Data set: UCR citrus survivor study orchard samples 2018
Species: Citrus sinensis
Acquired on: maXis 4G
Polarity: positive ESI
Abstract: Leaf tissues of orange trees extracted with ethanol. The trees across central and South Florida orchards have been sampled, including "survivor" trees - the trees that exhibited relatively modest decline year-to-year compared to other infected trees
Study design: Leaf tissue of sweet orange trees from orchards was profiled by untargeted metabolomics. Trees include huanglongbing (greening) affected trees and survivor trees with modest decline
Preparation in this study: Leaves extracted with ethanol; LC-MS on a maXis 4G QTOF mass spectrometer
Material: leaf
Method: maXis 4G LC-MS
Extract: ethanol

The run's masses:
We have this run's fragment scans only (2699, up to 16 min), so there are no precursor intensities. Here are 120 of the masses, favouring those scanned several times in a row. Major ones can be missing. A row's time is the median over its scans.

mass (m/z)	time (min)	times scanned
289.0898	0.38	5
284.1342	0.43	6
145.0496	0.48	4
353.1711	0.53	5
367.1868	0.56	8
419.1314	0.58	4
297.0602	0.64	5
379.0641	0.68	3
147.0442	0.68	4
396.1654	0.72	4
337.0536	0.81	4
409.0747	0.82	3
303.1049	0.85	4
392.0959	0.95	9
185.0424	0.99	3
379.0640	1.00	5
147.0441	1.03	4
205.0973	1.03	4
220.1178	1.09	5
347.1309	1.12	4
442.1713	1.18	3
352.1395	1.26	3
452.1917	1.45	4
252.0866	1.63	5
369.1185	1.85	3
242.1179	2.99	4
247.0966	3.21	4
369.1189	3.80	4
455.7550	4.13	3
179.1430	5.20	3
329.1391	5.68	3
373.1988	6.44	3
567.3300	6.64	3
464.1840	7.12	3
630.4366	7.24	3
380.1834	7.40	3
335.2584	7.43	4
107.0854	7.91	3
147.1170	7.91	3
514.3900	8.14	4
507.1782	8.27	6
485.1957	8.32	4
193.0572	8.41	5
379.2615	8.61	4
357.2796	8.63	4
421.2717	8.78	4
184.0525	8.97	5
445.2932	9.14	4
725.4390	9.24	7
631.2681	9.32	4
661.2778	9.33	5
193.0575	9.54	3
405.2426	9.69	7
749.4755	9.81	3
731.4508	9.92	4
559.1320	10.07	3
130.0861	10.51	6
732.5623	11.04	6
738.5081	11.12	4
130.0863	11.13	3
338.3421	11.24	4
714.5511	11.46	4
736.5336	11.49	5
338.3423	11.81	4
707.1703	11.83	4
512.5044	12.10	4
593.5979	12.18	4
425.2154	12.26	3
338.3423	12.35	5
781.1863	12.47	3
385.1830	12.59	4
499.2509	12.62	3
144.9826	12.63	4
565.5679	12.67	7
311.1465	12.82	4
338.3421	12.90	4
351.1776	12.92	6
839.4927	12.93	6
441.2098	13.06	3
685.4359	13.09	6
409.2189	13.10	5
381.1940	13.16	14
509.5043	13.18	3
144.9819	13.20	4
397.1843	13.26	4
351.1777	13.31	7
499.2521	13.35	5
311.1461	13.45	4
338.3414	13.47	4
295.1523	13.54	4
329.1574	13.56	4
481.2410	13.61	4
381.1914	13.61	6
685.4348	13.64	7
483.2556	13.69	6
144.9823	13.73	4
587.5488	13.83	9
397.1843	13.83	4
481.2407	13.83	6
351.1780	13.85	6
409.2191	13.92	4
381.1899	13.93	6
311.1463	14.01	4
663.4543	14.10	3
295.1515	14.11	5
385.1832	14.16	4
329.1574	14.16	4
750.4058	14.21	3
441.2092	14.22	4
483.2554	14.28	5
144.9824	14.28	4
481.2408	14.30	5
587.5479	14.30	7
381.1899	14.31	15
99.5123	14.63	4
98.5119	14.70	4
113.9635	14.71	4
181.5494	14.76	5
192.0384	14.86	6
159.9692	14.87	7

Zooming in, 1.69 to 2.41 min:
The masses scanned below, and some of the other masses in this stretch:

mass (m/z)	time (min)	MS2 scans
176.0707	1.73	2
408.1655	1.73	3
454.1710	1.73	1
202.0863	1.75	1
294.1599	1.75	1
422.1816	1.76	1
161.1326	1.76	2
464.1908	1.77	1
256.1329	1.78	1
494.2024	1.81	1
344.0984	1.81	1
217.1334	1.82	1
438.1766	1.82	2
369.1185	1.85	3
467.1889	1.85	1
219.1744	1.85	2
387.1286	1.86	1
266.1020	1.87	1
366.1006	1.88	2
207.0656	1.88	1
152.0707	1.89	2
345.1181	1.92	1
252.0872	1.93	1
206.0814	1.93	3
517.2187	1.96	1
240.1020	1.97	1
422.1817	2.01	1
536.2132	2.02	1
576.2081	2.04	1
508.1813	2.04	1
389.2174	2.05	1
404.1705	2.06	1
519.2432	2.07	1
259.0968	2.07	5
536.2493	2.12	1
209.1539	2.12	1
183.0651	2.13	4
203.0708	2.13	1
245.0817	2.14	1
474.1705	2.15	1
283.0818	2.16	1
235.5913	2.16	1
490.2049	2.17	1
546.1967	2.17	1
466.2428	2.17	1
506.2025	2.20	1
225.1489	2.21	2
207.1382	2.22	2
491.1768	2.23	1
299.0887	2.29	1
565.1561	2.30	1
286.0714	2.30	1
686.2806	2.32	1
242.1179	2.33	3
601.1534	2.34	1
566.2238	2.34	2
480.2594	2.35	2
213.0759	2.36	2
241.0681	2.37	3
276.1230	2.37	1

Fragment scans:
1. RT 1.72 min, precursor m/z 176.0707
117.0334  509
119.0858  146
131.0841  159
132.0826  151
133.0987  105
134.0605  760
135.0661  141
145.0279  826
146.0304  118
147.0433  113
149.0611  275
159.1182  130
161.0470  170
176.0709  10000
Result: Likely formula C10H9NO2 ([M+H]+, ion C10H10NO2+).
Peaks: 176.0709: precursor; 161.0470: C9H7NO2+•; 147.0433: C9H7O2+ (CH3N lost); 145.0279: C9H5O2+ (CH5N lost); 134.0605: C8H8NO+ (C2H2O lost); 117.0334: C8H5O+ (C2H5NO lost)

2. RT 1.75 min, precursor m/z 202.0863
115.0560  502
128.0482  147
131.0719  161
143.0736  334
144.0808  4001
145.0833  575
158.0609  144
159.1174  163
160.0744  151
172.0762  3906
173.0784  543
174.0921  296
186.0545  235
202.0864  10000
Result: The ion is C12H12NO2+.
Peaks: 202.0864: precursor; 186.0545: C11H8NO2+ (CH4 lost); 174.0921: C11H12NO+ (CO lost); 172.0762: C11H10NO+ (CH2O lost); 144.0808: C10H10N+ (C2H2O2 lost)

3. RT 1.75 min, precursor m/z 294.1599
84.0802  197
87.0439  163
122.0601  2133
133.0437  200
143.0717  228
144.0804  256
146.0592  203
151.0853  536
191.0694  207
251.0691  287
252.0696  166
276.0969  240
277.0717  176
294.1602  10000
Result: Likely formula C18H19N3O ([M+H]+, ion C18H20N3O+).
Peaks: 294.1602: precursor; 146.0592: C9H8NO+ (C9H12N2 lost); 144.0804: C10H10N+ (C8H10N2O lost); 122.0601: C7H8NO+ (C11H12N2 lost); 84.0802: C5H10N+

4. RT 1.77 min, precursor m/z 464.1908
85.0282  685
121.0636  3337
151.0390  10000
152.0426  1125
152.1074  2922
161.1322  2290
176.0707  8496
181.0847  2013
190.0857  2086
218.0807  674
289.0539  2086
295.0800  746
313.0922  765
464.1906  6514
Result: Fragments with one fitting formula: 161.1322 C12H17+, 152.1074 C9H14NO+, 85.0282 C4H5O2+.

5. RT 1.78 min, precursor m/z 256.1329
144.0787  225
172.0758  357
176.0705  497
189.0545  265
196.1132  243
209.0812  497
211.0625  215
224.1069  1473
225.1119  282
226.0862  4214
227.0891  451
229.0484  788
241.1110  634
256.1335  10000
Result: The ion is C16H18NO2+. Likely class: Quinolines and derivatives.
Possible structures for C16H17NO2 [M+H]+ (probability): N-Methylschinifoline, C=C(C)C=Cc1c(OC)c2ccccc2n(C)c1=O 0.13; something else 0.87
Peaks: 256.1335: precursor; 241.1110: C15H15NO2+•; 226.0862: C14H12NO2+ (C2H6 lost); 224.1069: C15H14NO+ (CH4O lost); 176.0705: C10H10NO2+ (C6H8 lost); 172.0758: C11H10NO+ (C5H8O lost)

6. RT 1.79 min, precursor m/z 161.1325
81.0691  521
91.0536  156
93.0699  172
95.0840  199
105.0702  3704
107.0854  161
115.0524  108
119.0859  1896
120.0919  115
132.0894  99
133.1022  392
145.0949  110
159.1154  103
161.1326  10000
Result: The ion is C12H17+.
Possible structures for C12H18O [M+H-H2O]+ (probability): 1-ethenyl-2-methyl-5-prop-1-en-2-ylcyclohex-2-en-1-ol, C=CC1(O)CC(C(=C)C)CC=C1C 0.03; CC1(C)C2CC=C(C3(O)CC3)C1C2 0.03; 3-(6,6-dimethyl-2-bicyclo[3.1.1]hept-2-enyl)prop-2-en-1-ol, CC1(C)C2CC=C(C=CCO)C1C2 0.03; 4,7-dimethyl-2,3,4,4a,5,6-hexahydronaphthalen-2-ol, CC1=CC2=CC(O)CC(C)C2CC1 0.03; something else 0.88
Peaks: 161.1326: precursor; 133.1022: C10H13+ (C2H4 lost); 119.0859: C9H11+ (C3H6 lost); 107.0854: C8H11+ (C4H6 lost); 105.0702: C8H9+ (C4H8 lost); 93.0699: C7H9+ (C5H8 lost); 91.0536: C7H7+ (C5H10 lost); 81.0691: C6H9+ (C6H8 lost)

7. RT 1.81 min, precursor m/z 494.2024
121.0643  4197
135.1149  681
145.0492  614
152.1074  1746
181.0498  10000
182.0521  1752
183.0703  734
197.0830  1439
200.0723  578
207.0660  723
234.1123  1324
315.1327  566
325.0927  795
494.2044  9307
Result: Ion formula probably C24H32NO10+.
Peaks: 494.2044: precursor; 325.0927: C15H17O8+ (C9H15NO2 lost); 234.1123: C13H16NO3+; 207.0660: C11H11O4+; 197.0830: C13H11NO+•; 181.0498: C9H9O4+; 152.1074: C9H14NO+; 145.0492: C6H9O4+; 121.0643: C8H9O+

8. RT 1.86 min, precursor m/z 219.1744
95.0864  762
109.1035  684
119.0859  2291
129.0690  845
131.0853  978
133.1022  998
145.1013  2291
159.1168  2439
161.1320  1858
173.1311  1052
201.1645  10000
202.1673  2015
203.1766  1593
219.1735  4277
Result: The ion is C15H23O+.
Peaks: 219.1735: precursor; 201.1645: C15H21+ (H2O lost); 161.1320: C12H17+ (C3H6O lost); 159.1168: C12H15+ (C3H8O lost); 145.1013: C11H13+ (C4H10O lost); 131.0853: C10H11+ (C5H12O lost); 119.0859: C9H11+ (C6H12O lost); 95.0864: C7H11+ (C8H12O lost)

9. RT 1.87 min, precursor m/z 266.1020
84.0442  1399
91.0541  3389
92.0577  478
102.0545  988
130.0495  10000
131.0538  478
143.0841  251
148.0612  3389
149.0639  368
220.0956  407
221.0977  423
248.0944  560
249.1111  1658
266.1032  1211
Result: C13H15NO5, [M+H]+: N-Phenylacetylglutamic acid or an isomer (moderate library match). c1ccccc1CC(=O)NC(CCC(=O)O)C(=O)O. (Organic acids and derivatives / Carboxylic acids and derivatives).
Peaks: 266.1032: precursor; 148.0612: C5H10NO4+ (C8H6O lost); 130.0495: C5H8NO3+ (C8H8O2 lost); 102.0545: C4H8NO2+ (C9H8O3 lost); 91.0541: C7H7+ (C6H9NO5 lost); 84.0442: C4H6NO+ (C9H10O4 lost)

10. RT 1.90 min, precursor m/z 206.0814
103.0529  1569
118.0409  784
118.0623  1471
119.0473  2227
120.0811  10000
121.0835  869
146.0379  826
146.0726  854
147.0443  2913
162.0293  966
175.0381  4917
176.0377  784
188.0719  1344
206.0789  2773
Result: The ion is C11H12NO3+. Possibly formed in the source.
Peaks: 206.0789: precursor; 175.0381: C10H7O3+ (CH5N lost); 147.0443: C9H7O2+ (C2H5NO lost); 120.0811: C8H10N+ (C3H2O3 lost)

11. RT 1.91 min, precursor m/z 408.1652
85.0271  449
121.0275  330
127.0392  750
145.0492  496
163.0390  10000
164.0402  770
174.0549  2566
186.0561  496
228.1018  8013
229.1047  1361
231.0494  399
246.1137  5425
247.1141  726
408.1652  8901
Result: Likely formula C20H25NO8 ([M+H]+, ion C20H26NO8+).
Peaks: 408.1652: precursor; 246.1137: C14H16NO3+ (C6H10O5 lost); 228.1018: C14H14NO2+ (C6H12O6 lost); 174.0549: C10H8NO2+; 163.0390: C9H7O3+; 145.0492: C6H9O4+; 127.0392: C6H7O3+

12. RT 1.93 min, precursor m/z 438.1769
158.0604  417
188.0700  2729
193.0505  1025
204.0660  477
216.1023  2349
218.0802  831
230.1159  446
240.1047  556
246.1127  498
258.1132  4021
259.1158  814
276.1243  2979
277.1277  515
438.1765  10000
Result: Likely formula C21H27NO9 ([M+H]+, ion C21H28NO9+).
Peaks: 276.1243: C15H18NO4+ (C6H10O5 lost); 258.1132: C15H16NO3+ (C6H12O6 lost); 246.1127: C14H16NO3+ (C7H12O6 lost); 218.0802: C12H12NO3+; 216.1023: C13H14NO2+; 204.0660: C11H10NO3+; 193.0505: C10H9O4+; 188.0700: C11H10NO2+; 158.0604: C10H8NO+

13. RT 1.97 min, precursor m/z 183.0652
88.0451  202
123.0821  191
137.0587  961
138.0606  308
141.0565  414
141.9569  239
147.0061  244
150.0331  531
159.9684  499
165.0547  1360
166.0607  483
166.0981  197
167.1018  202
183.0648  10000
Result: The ion is C9H11O4+.

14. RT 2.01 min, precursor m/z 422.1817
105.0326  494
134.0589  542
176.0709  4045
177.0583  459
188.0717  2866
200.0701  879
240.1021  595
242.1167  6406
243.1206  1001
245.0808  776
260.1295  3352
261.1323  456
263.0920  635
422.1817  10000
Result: Likely formula C21H27NO8 ([M+H]+, ion C21H28NO8+). Likely class: Quinolines and derivatives.
Peaks: 422.1817: precursor; 263.0920: C14H15O5+ (C7H13NO3 lost); 260.1295: C15H18NO3+ (C6H10O5 lost); 245.0808: C14H13O4+ (C7H15NO4 lost); 242.1167: C15H16NO2+ (C6H12O6 lost); 240.1021: C15H14NO2+ (C6H14O6 lost); 200.0701: C12H10NO2+; 188.0717: C11H10NO2+; 176.0709: C10H10NO2+; 105.0326: C7H5O+

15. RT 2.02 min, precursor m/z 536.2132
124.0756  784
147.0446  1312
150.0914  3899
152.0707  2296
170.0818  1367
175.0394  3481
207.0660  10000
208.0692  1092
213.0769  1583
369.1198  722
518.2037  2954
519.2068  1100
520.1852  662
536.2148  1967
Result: Likely formula C26H33NO11 ([M+H]+, ion C26H34NO11+). Likely class: Cinnamic acids and derivatives.
Possible structures for C26H33NO11 [M+H]+ (probability): CNCC(O)c1ccc(OC2OC(COC(=O)C=Cc3cc(OC)c(O)c(OC)c3)C(O)C(O)C2O)cc1 (in silico) 0.14; something else 0.86
Peaks: 536.2148: precursor; 518.2037: C26H32NO10+ (H2O lost); 369.1198: C17H21O9+ (C9H13NO2 lost); 213.0769: C10H13O5+; 207.0660: C11H11O4+; 175.0394: C10H7O3+; 170.0818: C8H12NO3+; 152.0707: C8H10NO2+; 150.0914: C9H12NO+; 147.0446: C9H7O2+; 124.0756: C7H10NO+

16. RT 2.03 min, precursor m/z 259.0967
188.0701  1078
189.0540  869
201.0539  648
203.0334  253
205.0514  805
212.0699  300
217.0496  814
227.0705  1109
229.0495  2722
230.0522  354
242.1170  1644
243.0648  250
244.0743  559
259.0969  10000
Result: Likely formula C15H14O4 ([M+H]+, ion C15H15O4+).
Peaks: 259.0969: precursor; 244.0743: C14H12O4+•; 243.0648: C14H11O4+ (CH4 lost); 229.0495: C13H9O4+ (C2H6 lost); 227.0705: C14H11O3+ (CH4O lost); 217.0496: C12H9O4+ (C3H6 lost); 203.0334: C11H7O4+ (C4H8 lost); 201.0539: C12H9O3+ (C3H6O lost); 189.0540: C11H9O3+ (C4H6O lost)

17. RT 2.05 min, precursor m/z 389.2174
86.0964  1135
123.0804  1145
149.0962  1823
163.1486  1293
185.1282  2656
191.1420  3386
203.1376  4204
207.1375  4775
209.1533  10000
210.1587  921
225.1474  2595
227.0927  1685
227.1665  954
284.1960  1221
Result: Precursor loses C6H12O6 to 209.1533. Fragments with one fitting formula: 163.1486 C12H19+, 149.0962 C10H13O+, 123.0804 C8H11O+, 86.0964 C5H12N+.

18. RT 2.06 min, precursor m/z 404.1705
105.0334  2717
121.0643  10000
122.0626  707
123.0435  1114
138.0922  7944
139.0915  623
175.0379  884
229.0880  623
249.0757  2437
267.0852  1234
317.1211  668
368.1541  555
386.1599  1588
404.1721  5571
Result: Elutes with scan 14, and together they fit one molecule, C21H27NO8, as [M+H]+ there and [M+H-H2O]+ here. The ion is then C21H26NO7+.
Possible structures for C21H25NO7 [M+H]+ (probability): NCCc1ccc(OC2OC(COC(=O)c3ccccc3)C(O)C(O)C2O)cc1 (in silico) 0.17; something else 0.83
Peaks: 404.1721: precursor; 386.1599: C21H24NO6+ (H2O lost); 267.0852: C13H15O6+ (C8H11NO lost); 249.0757: C13H13O5+ (C8H13NO2 lost); 138.0922: C8H12NO+; 123.0435: C7H7O2+; 121.0643: C8H9O+; 105.0334: C7H5O+

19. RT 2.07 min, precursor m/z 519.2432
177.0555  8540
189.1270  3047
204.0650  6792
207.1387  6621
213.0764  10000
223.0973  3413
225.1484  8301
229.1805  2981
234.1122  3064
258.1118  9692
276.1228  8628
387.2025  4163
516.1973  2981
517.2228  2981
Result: Ion formula probably C24H39O12+.
Peaks: 387.2025: C19H31O8+ (C5H8O4 lost); 229.1805: C13H25O3+; 225.1484: C13H21O3+; 223.0973: C12H15O4+; 213.0764: C10H13O5+; 207.1387: C13H19O2+; 189.1270: C13H17O+; 177.0555: C10H9O3+

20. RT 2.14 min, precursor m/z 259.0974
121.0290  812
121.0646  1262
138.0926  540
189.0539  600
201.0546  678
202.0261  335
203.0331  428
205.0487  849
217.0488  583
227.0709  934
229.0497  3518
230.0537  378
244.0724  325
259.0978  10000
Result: Likely formula C15H14O4 ([M+H]+, ion C15H15O4+).
Possible structures for C15H14O4 [M+H]+ (probability): Xanthoxyletin, COc1c2c(cc3oc(=O)ccc13)OC(C)(C)C=C2 0.24; 5-Methoxyseselin, COc1cc2c(c3oc(=O)ccc13)C=CC(C)(C)O2 0.07; something else 0.69
Peaks: 259.0978: precursor; 229.0497: C13H9O4+ (C2H6 lost); 227.0709: C14H11O3+ (CH4O lost); 217.0488: C12H9O4+ (C3H6 lost); 205.0487: C11H9O4+ (C4H6 lost); 203.0331: C11H7O4+ (C4H8 lost); 201.0546: C12H9O3+ (C3H6O lost); 189.0539: C11H9O3+ (C4H6O lost); 121.0646: C8H9O+ (C7H6O3 lost); 121.0290: C7H5O2+ (C8H10O2 lost)

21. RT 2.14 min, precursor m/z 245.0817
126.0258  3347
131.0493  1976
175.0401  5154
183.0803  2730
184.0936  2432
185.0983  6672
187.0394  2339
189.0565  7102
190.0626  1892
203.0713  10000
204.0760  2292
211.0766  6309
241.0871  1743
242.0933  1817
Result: Ion formula probably C14H13O4+. This scan alone may not settle the call.

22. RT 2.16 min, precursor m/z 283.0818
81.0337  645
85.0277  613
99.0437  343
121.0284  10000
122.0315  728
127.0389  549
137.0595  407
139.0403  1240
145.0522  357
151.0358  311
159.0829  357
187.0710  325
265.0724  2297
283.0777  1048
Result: Ion formula probably C13H15O7+. This scan alone may not settle the call.
Peaks: 137.0595: C8H9O2+ (C5H6O5 lost); 127.0389: C6H7O3+ (C7H8O4 lost); 121.0284: C7H5O2+ (C6H10O5 lost); 85.0277: C4H5O2+ (C9H10O5 lost); 81.0337: C5H5O+

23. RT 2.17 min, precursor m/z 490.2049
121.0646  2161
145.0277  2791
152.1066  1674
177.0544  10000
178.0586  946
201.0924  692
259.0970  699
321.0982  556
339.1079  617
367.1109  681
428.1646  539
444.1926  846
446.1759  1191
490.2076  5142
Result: Likely formula C25H31NO9 ([M+H]+, ion C25H32NO9+).
Possible structures for C25H31NO9 [M+H]+ (probability): CNCCc1ccc(OC2OC(COC(=O)C=Cc3ccc(O)c(OC)c3)C(O)C(O)C2O)cc1 (in silico) 0.23; something else 0.77
Peaks: 490.2076: precursor; 339.1079: C16H19O8+ (C9H13NO lost); 321.0982: C16H17O7+ (C9H15NO2 lost); 259.0970: C15H15O4+; 177.0544: C10H9O3+; 152.1066: C9H14NO+; 145.0277: C9H5O2+; 121.0646: C8H9O+

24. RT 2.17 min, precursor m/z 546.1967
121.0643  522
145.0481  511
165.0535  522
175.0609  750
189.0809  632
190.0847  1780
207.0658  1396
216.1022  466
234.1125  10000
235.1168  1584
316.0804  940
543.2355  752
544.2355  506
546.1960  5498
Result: Ion formula probably C27H32NO11+.
Peaks: 546.1960: precursor; 316.0804: C16H14NO6+; 234.1125: C13H16NO3+; 216.1022: C13H14NO2+; 207.0658: C11H11O4+; 175.0609: C7H11O5+; 121.0643: C8H9O+

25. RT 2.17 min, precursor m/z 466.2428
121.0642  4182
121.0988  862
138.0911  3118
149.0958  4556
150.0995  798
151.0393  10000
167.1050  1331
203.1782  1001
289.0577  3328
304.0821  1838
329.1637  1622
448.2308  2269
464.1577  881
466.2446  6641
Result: Likely formula C24H35NO8 ([M+H]+, ion C24H36NO8+). This scan alone may not settle the call.
Peaks: 466.2446: precursor; 329.1637: C19H23NO4+•; 151.0393: C8H7O3+; 149.0958: C10H13O+; 138.0911: C8H12NO+; 121.0642: C8H9O+

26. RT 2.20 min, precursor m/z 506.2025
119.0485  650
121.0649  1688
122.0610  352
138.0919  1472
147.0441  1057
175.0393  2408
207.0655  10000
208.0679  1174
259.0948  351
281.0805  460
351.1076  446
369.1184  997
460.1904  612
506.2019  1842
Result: Likely formula C25H31NO10 ([M+H]+, ion C25H32NO10+).
Possible structures for C25H31NO10 [M+H]+ (probability): COc1cc(C=CC(=O)OCC2OC(Oc3ccc(CCN)cc3)C(O)C(O)C2O)cc(OC)c1O (in silico) 0.19; something else 0.81
Peaks: 506.2019: precursor; 369.1184: C17H21O9+ (C8H11NO lost); 351.1076: C17H19O8+ (C8H13NO2 lost); 281.0805: C17H13O4+; 207.0655: C11H11O4+; 175.0393: C10H7O3+; 147.0441: C9H7O2+; 138.0919: C8H12NO+; 121.0649: C8H9O+; 119.0485: C8H7O+

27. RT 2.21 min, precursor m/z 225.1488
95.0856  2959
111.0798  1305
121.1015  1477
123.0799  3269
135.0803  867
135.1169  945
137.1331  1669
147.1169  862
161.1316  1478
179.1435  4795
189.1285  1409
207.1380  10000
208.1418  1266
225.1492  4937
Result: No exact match. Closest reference: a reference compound, CC(C(=O)O)=C1CCC2(C)CCC(O)C(C)C2C1=O ([M+H]+ 267.1591), shifted by -42.0106 (-C2H2O). Ion C13H21O3+, neutral C13H20O3. The scaffold is a hypothesis.
Peaks: 225.1492: precursor; 207.1380: C13H19O2+ (H2O lost); 189.1285: C13H17O+ (2 H2O lost); 179.1435: C12H19O+ (CH2O2 lost); 161.1316: C12H17+ (CH2O2 + H2O lost); 147.1169: C11H15+ (C2H6O3 lost); 135.1169: C10H15+ (C3H6O3 lost); 123.0799: C8H11O+ (C5H10O2 lost); 121.1015: C9H13+ (C4H8O3 lost); 111.0798: C7H11O+ (C6H10O2 lost); 95.0856: C7H11+ (C6H10O3 lost)

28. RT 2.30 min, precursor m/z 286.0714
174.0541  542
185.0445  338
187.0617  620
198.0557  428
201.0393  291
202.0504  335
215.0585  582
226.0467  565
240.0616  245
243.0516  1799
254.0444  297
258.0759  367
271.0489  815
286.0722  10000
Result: Likely formula C15H11NO5 ([M+H]+, ion C15H12NO5+).
Possible structures for C15H11NO5 [M+H]+ (probability): COC1=CC(=O)c2c(c(O)c3cc(C)[nH]cc-3c2=O)C1=O 0.19; 1-(7-methoxy-4-methyl-2-oxochromen-6-yl)pyrrole-2,5-dione, COc1cc2oc(=O)cc(C)c2cc1N1C(=O)C=CC1=O 0.04; COc1cccc2[nH]cc(C3=C(O)C(=O)C=C(O)C3=O)c12 0.04; something else 0.73
Peaks: 286.0722: precursor; 271.0489: C14H9NO5+•; 258.0759: C14H12NO4+ (CO lost); 254.0444: C14H8NO4+ (CH4O lost); 243.0516: C13H9NO4+•; 215.0585: C12H9NO3+•; 202.0504: C11H8NO3+ (C4H4O2 lost); 198.0557: C12H8NO2+ (C3H4O3 lost); 174.0541: C10H8NO2+ (C5H4O3 lost)

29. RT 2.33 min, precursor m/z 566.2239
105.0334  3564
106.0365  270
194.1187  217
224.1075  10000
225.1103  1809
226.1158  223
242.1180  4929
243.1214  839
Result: The ion is C27H36NO12+.
Peaks: 242.1180: C15H16NO2+; 224.1075: C15H14NO+; 105.0334: C7H5O+

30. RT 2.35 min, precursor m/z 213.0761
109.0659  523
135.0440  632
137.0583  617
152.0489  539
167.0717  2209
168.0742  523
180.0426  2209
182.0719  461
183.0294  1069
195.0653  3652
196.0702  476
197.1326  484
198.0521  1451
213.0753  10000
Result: The ion is C10H13O5+.
Peaks: 213.0753: precursor; 198.0521: C9H10O5+•; 195.0653: C10H11O4+ (H2O lost); 183.0294: C8H7O5+ (C2H6 lost); 180.0426: C9H8O4+•; 135.0440: C8H7O2+ (C2H6O3 lost)

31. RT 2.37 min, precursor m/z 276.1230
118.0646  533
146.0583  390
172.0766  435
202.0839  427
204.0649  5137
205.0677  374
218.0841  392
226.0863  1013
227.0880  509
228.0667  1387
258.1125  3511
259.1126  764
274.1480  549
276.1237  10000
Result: Likely formula C15H17NO4 ([M+H]+, ion C15H18NO4+). Likely class: Quinolines and derivatives.
Possible structures for C15H17NO4 [M+H]+ (probability): COc1c2c(nc3c(O)cccc13)OC(C(C)(C)O)C2 (in silico) 0.07; COc1c2c(nc3ccc(O)cc13)OC(C(C)(C)O)C2 (in silico) 0.04; COc1c2c(nc3ccc(O)cc13)OC(C)(C)C(O)C2 0.03; something else 0.86
Peaks: 276.1237: precursor; 258.1125: C15H16NO3+ (H2O lost); 228.0667: C13H10NO3+; 226.0863: C14H12NO2+; 204.0649: C11H10NO3+ (C4H8O lost); 172.0766: C11H10NO+ (C4H8O3 lost); 118.0646: C8H8N+ (C7H10O4 lost)

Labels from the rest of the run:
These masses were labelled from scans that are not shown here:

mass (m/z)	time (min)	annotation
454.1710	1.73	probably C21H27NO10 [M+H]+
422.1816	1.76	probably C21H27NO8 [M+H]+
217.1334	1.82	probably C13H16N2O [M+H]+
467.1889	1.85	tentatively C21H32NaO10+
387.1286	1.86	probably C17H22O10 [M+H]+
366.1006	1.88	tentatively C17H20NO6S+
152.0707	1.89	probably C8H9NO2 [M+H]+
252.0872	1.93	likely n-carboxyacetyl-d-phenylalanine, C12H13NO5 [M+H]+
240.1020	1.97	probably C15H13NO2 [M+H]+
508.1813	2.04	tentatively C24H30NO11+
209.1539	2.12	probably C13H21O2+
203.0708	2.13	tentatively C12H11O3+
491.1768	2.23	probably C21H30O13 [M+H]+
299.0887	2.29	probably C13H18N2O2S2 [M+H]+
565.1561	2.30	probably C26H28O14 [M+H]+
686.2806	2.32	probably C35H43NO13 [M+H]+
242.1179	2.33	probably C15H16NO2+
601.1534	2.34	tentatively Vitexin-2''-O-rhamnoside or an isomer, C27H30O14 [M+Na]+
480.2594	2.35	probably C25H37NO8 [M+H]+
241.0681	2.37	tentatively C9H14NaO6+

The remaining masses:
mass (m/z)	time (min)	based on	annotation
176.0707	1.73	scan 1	probably C10H9NO2 [M+H]+
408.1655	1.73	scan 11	probably C20H25NO8 [M+H]+
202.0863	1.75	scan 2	C12H12NO2+
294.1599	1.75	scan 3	probably C18H19N3O [M+H]+
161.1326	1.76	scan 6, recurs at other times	C12H17+ (perhaps background, or a peak's tail)
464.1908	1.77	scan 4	not assigned
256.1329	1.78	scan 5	C16H18NO2+
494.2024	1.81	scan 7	tentatively C24H32NO10+
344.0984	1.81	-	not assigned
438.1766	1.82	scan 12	probably C21H27NO9 [M+H]+
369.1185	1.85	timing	probably [M+H-H2O]+ of the molecule that gives 387.1286 (C17H22O10)
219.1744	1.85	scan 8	C15H23O+
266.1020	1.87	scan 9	tentatively N-Phenylacetylglutamic acid or an isomer, C13H15NO5 [M+H]+
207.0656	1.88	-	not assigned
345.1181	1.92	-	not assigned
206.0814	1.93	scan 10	C11H12NO3+
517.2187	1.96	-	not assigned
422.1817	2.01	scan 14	probably C21H27NO8 [M+H]+
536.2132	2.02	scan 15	probably C26H33NO11 [M+H]+
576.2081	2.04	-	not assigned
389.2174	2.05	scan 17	not assigned
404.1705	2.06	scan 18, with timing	probably [M+H-H2O]+ of the molecule that gives 422.1817 (C21H27NO8)
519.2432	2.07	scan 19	tentatively C24H39O12+
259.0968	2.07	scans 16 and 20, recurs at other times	probably C15H14O4 [M+H]+ (perhaps background, or a peak's tail)
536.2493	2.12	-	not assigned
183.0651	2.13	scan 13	probably C9H11O4+
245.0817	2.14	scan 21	tentatively C14H13O4+
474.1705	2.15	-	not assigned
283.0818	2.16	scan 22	tentatively C13H15O7+
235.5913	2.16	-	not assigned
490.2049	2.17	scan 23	probably C25H31NO9 [M+H]+
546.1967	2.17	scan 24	tentatively C27H32NO11+
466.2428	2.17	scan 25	probably C24H35NO8 [M+H]+
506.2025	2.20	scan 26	probably C25H31NO10 [M+H]+
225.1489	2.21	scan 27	probably C13H20O3 [M+H]+
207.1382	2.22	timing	probably [M+H-H2O]+ of the molecule that gives 225.1489 (C13H20O3)
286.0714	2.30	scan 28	probably C15H11NO5 [M+H]+
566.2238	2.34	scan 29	C27H36NO12+
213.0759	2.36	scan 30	C10H13O5+
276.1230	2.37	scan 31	probably C15H17NO4 [M+H]+

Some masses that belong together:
- At 1.86 min, 2 masses probably come from one molecule, C17H22O10: 387.1286 [M+H]+ and 369.1185 [M+H-H2O]+.
- At 2.01 min, 2 masses probably come from one molecule, C21H27NO8: 422.1817 [M+H]+ and 404.1705 [M+H-H2O]+.
- At 2.21 min, 2 masses probably come from one molecule, C13H20O3: 225.1489 [M+H]+ and 207.1382 [M+H-H2O]+.